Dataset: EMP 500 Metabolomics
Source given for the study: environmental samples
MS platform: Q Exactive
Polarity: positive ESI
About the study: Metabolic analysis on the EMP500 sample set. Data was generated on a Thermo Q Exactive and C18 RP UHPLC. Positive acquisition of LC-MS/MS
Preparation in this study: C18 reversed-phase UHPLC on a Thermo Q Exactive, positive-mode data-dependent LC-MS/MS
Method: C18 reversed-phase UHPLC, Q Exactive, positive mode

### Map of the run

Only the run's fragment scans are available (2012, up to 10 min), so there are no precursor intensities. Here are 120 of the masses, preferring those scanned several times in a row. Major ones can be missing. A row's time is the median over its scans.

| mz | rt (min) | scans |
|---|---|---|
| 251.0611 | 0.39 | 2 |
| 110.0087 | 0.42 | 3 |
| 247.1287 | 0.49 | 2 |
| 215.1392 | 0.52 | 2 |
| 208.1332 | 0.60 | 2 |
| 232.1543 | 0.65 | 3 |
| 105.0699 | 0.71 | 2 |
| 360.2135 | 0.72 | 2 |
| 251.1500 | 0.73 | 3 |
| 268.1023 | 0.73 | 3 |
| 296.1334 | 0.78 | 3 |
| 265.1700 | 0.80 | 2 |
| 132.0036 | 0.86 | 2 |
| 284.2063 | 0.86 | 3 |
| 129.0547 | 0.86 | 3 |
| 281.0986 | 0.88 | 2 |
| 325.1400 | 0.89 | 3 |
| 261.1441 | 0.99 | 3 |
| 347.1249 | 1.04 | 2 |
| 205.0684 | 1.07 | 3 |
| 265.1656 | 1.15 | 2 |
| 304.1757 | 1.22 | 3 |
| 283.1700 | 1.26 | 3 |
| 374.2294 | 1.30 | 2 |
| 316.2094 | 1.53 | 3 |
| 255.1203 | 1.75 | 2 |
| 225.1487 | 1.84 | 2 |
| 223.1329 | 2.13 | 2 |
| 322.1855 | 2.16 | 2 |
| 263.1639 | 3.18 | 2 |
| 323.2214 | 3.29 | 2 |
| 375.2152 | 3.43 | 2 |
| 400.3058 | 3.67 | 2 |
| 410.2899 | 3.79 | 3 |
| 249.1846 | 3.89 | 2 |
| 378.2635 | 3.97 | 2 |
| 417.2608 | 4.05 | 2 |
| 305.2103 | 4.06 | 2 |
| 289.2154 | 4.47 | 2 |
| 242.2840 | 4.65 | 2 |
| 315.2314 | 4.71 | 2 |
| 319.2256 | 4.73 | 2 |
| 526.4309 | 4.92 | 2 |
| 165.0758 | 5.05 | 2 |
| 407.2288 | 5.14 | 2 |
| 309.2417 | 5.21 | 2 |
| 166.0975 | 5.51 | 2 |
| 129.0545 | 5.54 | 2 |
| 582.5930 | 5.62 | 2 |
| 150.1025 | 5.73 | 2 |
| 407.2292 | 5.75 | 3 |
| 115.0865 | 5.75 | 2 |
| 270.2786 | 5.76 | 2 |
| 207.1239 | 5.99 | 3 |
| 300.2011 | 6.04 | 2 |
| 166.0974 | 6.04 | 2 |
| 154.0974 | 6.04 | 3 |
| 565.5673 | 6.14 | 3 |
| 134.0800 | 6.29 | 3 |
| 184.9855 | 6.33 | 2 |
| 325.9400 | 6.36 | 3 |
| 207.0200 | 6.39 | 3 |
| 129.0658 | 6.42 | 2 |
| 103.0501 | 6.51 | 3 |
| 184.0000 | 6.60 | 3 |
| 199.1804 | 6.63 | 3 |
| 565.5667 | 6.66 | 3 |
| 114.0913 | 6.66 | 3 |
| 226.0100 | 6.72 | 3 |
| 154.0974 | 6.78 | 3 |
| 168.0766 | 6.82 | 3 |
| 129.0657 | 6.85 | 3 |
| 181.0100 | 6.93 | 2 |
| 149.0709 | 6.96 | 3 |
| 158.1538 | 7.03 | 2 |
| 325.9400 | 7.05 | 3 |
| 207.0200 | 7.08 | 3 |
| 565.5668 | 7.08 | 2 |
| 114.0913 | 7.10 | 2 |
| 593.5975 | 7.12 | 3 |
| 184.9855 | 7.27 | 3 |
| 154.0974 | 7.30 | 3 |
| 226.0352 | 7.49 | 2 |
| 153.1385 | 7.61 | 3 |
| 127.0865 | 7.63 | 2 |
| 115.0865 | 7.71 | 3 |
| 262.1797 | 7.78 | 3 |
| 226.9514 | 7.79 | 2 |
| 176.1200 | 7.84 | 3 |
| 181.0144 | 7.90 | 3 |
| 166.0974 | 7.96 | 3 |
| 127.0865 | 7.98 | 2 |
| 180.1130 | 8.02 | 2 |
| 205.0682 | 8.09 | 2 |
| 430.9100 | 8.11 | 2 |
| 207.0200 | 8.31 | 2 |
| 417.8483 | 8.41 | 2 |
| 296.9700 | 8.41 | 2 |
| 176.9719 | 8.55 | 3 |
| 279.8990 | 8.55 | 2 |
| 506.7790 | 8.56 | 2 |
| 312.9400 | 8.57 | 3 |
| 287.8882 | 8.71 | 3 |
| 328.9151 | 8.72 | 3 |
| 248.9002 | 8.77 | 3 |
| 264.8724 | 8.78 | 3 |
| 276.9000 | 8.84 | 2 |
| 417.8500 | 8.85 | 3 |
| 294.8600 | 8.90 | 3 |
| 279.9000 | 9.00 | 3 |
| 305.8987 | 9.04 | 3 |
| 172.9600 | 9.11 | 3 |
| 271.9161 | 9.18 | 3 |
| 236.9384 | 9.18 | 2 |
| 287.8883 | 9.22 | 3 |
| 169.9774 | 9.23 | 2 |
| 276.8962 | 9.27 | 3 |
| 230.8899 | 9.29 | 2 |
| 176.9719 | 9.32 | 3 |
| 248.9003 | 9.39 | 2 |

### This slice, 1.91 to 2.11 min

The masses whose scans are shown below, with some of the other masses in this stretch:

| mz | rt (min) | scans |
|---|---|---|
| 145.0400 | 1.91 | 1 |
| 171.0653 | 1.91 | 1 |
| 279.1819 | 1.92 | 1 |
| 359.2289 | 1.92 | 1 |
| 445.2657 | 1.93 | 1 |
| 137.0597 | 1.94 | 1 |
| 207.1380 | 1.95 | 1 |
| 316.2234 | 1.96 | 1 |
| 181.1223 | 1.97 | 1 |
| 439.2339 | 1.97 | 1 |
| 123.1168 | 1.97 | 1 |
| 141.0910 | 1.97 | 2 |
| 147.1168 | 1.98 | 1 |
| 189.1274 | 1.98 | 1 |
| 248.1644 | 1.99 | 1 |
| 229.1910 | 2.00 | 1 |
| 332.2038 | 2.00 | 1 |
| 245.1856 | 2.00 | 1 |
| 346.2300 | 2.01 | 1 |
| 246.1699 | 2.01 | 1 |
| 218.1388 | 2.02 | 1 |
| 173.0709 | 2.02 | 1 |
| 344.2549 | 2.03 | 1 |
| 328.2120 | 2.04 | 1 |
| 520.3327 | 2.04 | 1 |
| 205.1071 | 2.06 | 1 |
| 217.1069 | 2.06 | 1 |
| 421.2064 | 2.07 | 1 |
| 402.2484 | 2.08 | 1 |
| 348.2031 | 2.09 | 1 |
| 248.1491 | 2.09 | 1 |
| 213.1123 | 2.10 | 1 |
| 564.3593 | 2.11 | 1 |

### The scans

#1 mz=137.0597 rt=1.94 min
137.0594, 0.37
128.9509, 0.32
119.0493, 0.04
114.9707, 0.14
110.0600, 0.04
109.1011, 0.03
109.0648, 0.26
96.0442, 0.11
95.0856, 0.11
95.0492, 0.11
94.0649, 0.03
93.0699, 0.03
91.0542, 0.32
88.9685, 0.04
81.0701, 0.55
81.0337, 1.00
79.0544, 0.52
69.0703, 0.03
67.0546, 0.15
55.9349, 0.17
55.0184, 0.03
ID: Composition C8H9O2+; not identified further. Estimated probability 1.00.
Chance of each structure: alpha-Methyl-2-furanacrolein, CC(C=O)=Cc1ccco1 as [M+H]+: 12% | Furfuryl propionate, CCC(=O)OCc1ccco1 as [M+H-H2O]+: 4% | 3-(3-Furanyl)-2-methyl-2-propenal, CC(C=O)=Cc1ccoc1 as [M+H]+: 3% | other: 81%
Peak formulas, by exact mass: 137.0594: precursor | 119.0493: C8H7O+ | 109.0648: C7H9O+ | 95.0492: C6H7O+ | 91.0542: C7H7+ | 81.0701: C6H9+ | 81.0337: C5H5O+ | 79.0544: C6H7+ | 67.0546: C5H7+

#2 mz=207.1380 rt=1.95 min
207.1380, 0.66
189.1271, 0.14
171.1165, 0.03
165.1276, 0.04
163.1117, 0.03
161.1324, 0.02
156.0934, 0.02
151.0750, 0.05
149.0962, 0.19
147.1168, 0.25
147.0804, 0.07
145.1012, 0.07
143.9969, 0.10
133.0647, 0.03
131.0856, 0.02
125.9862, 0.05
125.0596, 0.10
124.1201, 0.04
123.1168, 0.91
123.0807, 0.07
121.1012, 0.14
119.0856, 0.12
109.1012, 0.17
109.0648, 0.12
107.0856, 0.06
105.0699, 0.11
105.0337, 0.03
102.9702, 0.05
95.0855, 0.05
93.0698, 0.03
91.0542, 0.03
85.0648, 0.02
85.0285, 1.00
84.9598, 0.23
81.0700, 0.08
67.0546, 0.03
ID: Likely formula C13H18O2 ([M+H]+, ion C13H19O2+). Estimated probability 0.88.
Peak formulas, by exact mass: 207.1380: precursor | 189.1271: C13H17O+ | 151.0750: C9H11O2+ | 149.0962: C10H13O+ | 147.1168: C11H15+ | 147.0804: C10H11O+ | 145.1012: C11H13+ | 125.0596: C7H9O2+ | 123.1168: C9H15+ | 123.0807: C8H11O+ | 121.1012: C9H13+ | 119.0856: C9H11+ | 109.1012: C8H13+ | 109.0648: C7H9O+ | 107.0856: C8H11+ | 105.0699: C8H9+ | 95.0855: C7H11+ | 85.0285: C4H5O2+ | 81.0700: C6H9+

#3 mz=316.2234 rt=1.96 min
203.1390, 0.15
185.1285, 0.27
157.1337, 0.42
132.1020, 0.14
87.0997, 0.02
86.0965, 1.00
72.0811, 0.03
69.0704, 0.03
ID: Likely formula C15H29N3O4 ([M+H]+, ion C15H30N3O4+). Estimated probability 1.00.
Chance of each structure for C15H29N3O4 [M+H]+: Leu-Ala-Leu, CC(C)CC(N)C(=O)NC(C)C(=O)NC(CC(C)C)C(=O)O: 13% | other: 87%
Peak formulas, by exact mass: 203.1390: C9H19N2O3+ | 185.1285: C9H17N2O2+ | 157.1337: C8H17N2O+ | 132.1020: C6H14NO2+ | 86.0965: C5H12N+

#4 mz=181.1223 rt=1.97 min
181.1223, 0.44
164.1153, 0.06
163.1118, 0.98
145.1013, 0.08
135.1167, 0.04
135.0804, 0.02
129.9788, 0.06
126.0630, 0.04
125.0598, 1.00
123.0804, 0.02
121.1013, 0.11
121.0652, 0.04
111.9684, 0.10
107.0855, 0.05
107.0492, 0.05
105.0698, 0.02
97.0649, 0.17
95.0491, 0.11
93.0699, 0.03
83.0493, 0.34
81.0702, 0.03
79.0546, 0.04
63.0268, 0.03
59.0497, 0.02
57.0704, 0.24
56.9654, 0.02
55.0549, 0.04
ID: Composition C11H17O2+; not identified further. May be an in-source fragment. Estimated probability 1.00.
Peak formulas, by exact mass: 181.1223: precursor | 163.1118: C11H15O+ | 145.1013: C11H13+ | 135.1167: C10H15+ | 125.0598: C7H9O2+ | 121.1013: C9H13+ | 107.0855: C8H11+ | 107.0492: C7H7O+ | 97.0649: C6H9O+ | 95.0491: C6H7O+ | 83.0493: C5H7O+ | 57.0704: C4H9+

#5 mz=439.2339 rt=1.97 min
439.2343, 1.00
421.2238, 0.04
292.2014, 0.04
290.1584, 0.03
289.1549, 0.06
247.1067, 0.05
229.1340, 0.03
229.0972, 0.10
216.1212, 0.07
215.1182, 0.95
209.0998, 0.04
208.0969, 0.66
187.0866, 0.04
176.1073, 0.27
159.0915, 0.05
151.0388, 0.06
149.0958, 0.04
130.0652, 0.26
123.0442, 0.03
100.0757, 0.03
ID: Likely formula C24H30N4O4 ([M+H]+, ion C24H31N4O4+). Estimated probability 0.95.
Peak formulas, by exact mass: 439.2343: precursor | 421.2238: C24H29N4O3+ | 292.2014: C16H26N3O2+ | 289.1549: C16H21N2O3+ | 247.1067: C13H15N2O3+ | 229.0972: C13H13N2O2+ | 215.1182: C13H15N2O+ | 208.0969: C11H14NO3+ | 187.0866: C11H11N2O+ | 176.1073: C11H14NO+ | 159.0915: C10H11N2+ | 151.0388: C8H7O3+ | 130.0652: C9H8N+

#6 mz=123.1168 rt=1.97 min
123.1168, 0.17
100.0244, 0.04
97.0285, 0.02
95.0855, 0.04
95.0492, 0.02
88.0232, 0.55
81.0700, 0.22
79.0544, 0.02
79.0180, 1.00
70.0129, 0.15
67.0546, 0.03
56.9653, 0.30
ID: Tentative composition C9H15+. Some main peaks are unassigned, so the spectrum may be mixed.

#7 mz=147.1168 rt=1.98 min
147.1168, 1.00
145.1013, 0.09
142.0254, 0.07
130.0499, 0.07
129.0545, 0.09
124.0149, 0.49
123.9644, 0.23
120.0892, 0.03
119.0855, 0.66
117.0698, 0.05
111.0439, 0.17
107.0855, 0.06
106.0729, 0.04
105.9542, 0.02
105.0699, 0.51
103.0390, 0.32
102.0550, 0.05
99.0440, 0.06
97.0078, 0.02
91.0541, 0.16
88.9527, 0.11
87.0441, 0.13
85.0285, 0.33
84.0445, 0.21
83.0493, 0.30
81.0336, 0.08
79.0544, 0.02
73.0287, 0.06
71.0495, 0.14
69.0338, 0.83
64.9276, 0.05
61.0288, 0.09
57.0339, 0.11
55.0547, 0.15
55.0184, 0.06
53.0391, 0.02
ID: Tentative composition C11H15+. May be an in-source fragment. Some main peaks are unassigned, so the spectrum may be mixed.

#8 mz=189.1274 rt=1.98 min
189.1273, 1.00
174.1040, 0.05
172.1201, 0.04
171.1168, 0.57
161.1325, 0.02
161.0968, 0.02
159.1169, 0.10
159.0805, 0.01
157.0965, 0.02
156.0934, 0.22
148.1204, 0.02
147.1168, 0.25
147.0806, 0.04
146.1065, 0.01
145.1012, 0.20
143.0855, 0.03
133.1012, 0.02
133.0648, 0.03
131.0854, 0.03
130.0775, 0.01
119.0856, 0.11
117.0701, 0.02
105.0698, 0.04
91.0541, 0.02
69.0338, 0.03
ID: Elutes with scan 2, and the two masses fit one molecule, C13H18O2, as [M+H]+ there and [M+H-H2O]+ here. So this ion is probably C13H17O+.
Peak formulas, by exact mass: 189.1273: precursor | 171.1168: C13H15+ | 159.1169: C12H15+ | 156.0934: C12H12+• | 147.1168: C11H15+ | 147.0806: C10H11O+ | 145.1012: C11H13+ | 143.0855: C11H11+ | 133.1012: C10H13+ | 133.0648: C9H9O+ | 131.0854: C10H11+ | 119.0856: C9H11+ | 105.0698: C8H9+ | 69.0338: C4H5O+

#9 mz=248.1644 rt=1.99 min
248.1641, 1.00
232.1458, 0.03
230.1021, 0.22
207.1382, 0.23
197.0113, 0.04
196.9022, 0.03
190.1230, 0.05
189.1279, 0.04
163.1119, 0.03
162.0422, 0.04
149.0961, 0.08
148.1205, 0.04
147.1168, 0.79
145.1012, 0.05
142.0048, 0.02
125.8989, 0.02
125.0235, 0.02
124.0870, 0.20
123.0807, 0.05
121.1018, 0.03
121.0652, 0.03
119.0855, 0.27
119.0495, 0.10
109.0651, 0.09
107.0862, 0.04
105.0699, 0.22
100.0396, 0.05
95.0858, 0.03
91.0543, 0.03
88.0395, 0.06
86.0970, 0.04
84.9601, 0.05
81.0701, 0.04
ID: Tentative composition C15H22NO2+. Estimated probability 0.89.
Peak formulas, by exact mass: 248.1641: precursor | 207.1382: C13H19O2+ | 190.1230: C12H16NO+ | 189.1279: C13H17O+ | 163.1119: C11H15O+ | 149.0961: C10H13O+ | 147.1168: C11H15+ | 145.1012: C11H13+ | 123.0807: C8H11O+ | 119.0855: C9H11+ | 119.0495: C8H7O+ | 109.0651: C7H9O+ | 107.0862: C8H11+ | 105.0699: C8H9+ | 100.0396: C4H6NO2+ | 91.0543: C7H7+ | 88.0395: C3H6NO2+ | 86.0970: C5H12N+ | 81.0701: C6H9+

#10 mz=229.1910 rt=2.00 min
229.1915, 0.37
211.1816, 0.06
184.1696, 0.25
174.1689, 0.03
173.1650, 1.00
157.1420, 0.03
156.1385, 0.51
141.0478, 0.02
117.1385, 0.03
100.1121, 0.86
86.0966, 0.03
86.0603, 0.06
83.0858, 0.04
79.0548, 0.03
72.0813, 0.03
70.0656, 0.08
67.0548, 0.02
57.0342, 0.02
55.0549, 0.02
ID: Composition C12H25N2O2+; not identified further. Estimated probability 1.00.
Peak formulas, by exact mass: 229.1915: precursor | 211.1816: C12H23N2O+ | 184.1696: C11H22NO+ | 173.1650: C9H21N2O+ | 156.1385: C9H18NO+ | 100.1121: C6H14N+ | 86.0603: C4H8NO+ | 70.0656: C4H8N+

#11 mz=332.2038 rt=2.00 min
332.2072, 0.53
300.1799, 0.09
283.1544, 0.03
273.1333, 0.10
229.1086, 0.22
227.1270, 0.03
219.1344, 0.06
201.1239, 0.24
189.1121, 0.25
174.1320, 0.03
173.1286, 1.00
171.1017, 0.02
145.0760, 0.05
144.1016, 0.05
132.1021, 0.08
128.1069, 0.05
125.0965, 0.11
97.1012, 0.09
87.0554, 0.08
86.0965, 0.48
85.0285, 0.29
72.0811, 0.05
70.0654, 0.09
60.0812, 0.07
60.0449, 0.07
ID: Tentative composition C16H30NO6+.

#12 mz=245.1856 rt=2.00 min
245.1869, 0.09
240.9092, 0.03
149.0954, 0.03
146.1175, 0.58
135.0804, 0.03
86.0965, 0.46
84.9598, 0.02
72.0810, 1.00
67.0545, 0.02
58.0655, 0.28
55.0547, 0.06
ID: Likely formula C12H24N2O3 ([M+H]+, ion C12H25N2O3+). Estimated probability 0.97.
Peak formulas, by exact mass: 245.1869: precursor | 146.1175: C7H16NO2+ | 86.0965: C5H12N+ | 72.0810: C4H10N+ | 58.0655: C3H8N+ | 55.0547: C4H7+

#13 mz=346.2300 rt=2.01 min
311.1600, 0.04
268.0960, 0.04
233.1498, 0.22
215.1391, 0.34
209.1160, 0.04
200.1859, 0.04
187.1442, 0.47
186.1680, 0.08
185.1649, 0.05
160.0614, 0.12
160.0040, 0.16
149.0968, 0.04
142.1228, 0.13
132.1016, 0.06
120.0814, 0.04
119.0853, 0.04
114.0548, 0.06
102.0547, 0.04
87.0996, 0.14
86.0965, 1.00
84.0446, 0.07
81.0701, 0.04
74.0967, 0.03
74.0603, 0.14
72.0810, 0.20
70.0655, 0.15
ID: Fragments with one fitting formula: 114.0548 C5H8NO2+, 86.0965 C5H12N+, 84.0446 C4H6NO+, 74.0603 C3H8NO+, 72.0810 C4H10N+, 70.0655 C4H8N+. Formula: undetermined. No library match.

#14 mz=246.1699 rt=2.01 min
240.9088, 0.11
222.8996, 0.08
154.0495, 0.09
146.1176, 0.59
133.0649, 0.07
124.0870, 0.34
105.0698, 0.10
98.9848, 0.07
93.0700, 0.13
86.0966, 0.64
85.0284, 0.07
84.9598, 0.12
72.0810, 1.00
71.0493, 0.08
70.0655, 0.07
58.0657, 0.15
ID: Composition C12H24NO4+; not identified further. Estimated probability 0.98. Likely class: Carboxylic acids and derivatives.
Peak formulas, by exact mass: 146.1176: C7H16NO2+ | 133.0649: C9H9O+ | 105.0698: C8H9+ | 93.0700: C7H9+ | 86.0966: C5H12N+ | 85.0284: C4H5O2+ | 72.0810: C4H10N+ | 71.0493: C4H7O+ | 70.0655: C4H8N+ | 58.0657: C3H8N+

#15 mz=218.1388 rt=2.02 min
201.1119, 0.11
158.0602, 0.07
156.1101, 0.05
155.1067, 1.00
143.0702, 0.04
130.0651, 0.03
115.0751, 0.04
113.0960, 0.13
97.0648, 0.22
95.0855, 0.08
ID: Composition C10H20NO4+; not identified further. Estimated probability 1.00.
Peak formulas, by exact mass: 201.1119: C10H17O4+ | 155.1067: C9H15O2+ | 143.0702: C7H11O3+ | 115.0751: C6H11O2+ | 113.0960: C7H13O+ | 97.0648: C6H9O+ | 95.0855: C7H11+

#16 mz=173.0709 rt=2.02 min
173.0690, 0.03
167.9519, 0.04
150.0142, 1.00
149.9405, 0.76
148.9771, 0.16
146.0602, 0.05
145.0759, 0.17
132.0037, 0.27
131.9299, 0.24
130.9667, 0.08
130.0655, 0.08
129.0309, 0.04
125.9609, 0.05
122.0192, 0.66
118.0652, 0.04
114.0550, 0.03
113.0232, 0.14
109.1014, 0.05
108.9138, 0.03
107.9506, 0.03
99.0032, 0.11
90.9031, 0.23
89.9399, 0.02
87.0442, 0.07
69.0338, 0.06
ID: Tentative composition C10H9N2O+. This spectrum alone may not be enough to confirm it. Some main peaks are unassigned, so the spectrum may be mixed.

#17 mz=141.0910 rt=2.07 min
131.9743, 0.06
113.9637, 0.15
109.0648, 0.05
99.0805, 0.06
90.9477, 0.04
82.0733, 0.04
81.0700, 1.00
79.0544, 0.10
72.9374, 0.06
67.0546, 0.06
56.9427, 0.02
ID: Composition C8H13O2+; not identified further. Estimated probability 1.00.
Peak formulas, by exact mass: 109.0648: C7H9O+ | 99.0805: C6H11O+ | 81.0700: C6H9+ | 79.0544: C6H7+ | 67.0546: C5H7+

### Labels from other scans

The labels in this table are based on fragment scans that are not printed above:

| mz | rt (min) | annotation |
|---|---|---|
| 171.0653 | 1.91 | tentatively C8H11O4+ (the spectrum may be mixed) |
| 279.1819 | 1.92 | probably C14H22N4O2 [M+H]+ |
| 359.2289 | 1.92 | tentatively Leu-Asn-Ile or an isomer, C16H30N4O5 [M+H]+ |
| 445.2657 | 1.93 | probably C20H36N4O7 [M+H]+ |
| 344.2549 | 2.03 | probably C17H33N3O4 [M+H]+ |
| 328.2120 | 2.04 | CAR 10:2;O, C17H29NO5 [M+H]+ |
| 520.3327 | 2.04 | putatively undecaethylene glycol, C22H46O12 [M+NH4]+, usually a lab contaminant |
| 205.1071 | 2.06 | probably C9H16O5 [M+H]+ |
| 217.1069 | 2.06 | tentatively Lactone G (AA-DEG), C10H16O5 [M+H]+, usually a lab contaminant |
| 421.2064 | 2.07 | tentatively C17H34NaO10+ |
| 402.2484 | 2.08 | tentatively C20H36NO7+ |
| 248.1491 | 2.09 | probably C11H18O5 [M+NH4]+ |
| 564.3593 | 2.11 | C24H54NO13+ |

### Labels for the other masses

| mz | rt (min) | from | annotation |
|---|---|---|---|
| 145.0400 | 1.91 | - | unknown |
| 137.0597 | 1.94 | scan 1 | C8H9O2+ |
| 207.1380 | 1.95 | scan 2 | probably C13H18O2 [M+H]+ |
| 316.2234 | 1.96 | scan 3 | probably C15H29N3O4 [M+H]+ |
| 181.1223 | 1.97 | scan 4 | C11H17O2+ |
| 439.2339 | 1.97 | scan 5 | probably C24H30N4O4 [M+H]+ |
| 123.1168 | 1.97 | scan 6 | tentatively C9H15+ (the spectrum may be mixed) |
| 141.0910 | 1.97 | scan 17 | C8H13O2+ |
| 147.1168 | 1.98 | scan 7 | tentatively C11H15+ (the spectrum may be mixed) |
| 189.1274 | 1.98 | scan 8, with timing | probably [M+H-H2O]+ of the molecule that gives 207.1380 (C13H18O2) |
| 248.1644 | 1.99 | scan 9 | tentatively C15H22NO2+ |
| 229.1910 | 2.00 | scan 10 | C12H25N2O2+ |
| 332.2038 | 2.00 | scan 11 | tentatively C16H30NO6+ |
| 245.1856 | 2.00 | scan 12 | probably C12H24N2O3 [M+H]+ |
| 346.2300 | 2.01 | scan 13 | unknown |
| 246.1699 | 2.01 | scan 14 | C12H24NO4+ |
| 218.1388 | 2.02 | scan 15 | C10H20NO4+ |
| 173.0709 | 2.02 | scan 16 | tentatively C10H9N2O+ (the spectrum may be mixed) |
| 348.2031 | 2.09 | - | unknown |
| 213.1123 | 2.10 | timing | probably [M+H-H2O]+ of the molecule that gives 248.1491 (C11H18O5) |

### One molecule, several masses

- At 1.95 min, 2 masses probably come from one molecule, C13H18O2: 207.1380 [M+H]+ and 189.1274 [M+H-H2O]+.
- At 2.09 min, 2 masses probably come from one molecule, C11H18O5: 248.1491 [M+NH4]+ and 213.1123 [M+H-H2O]+.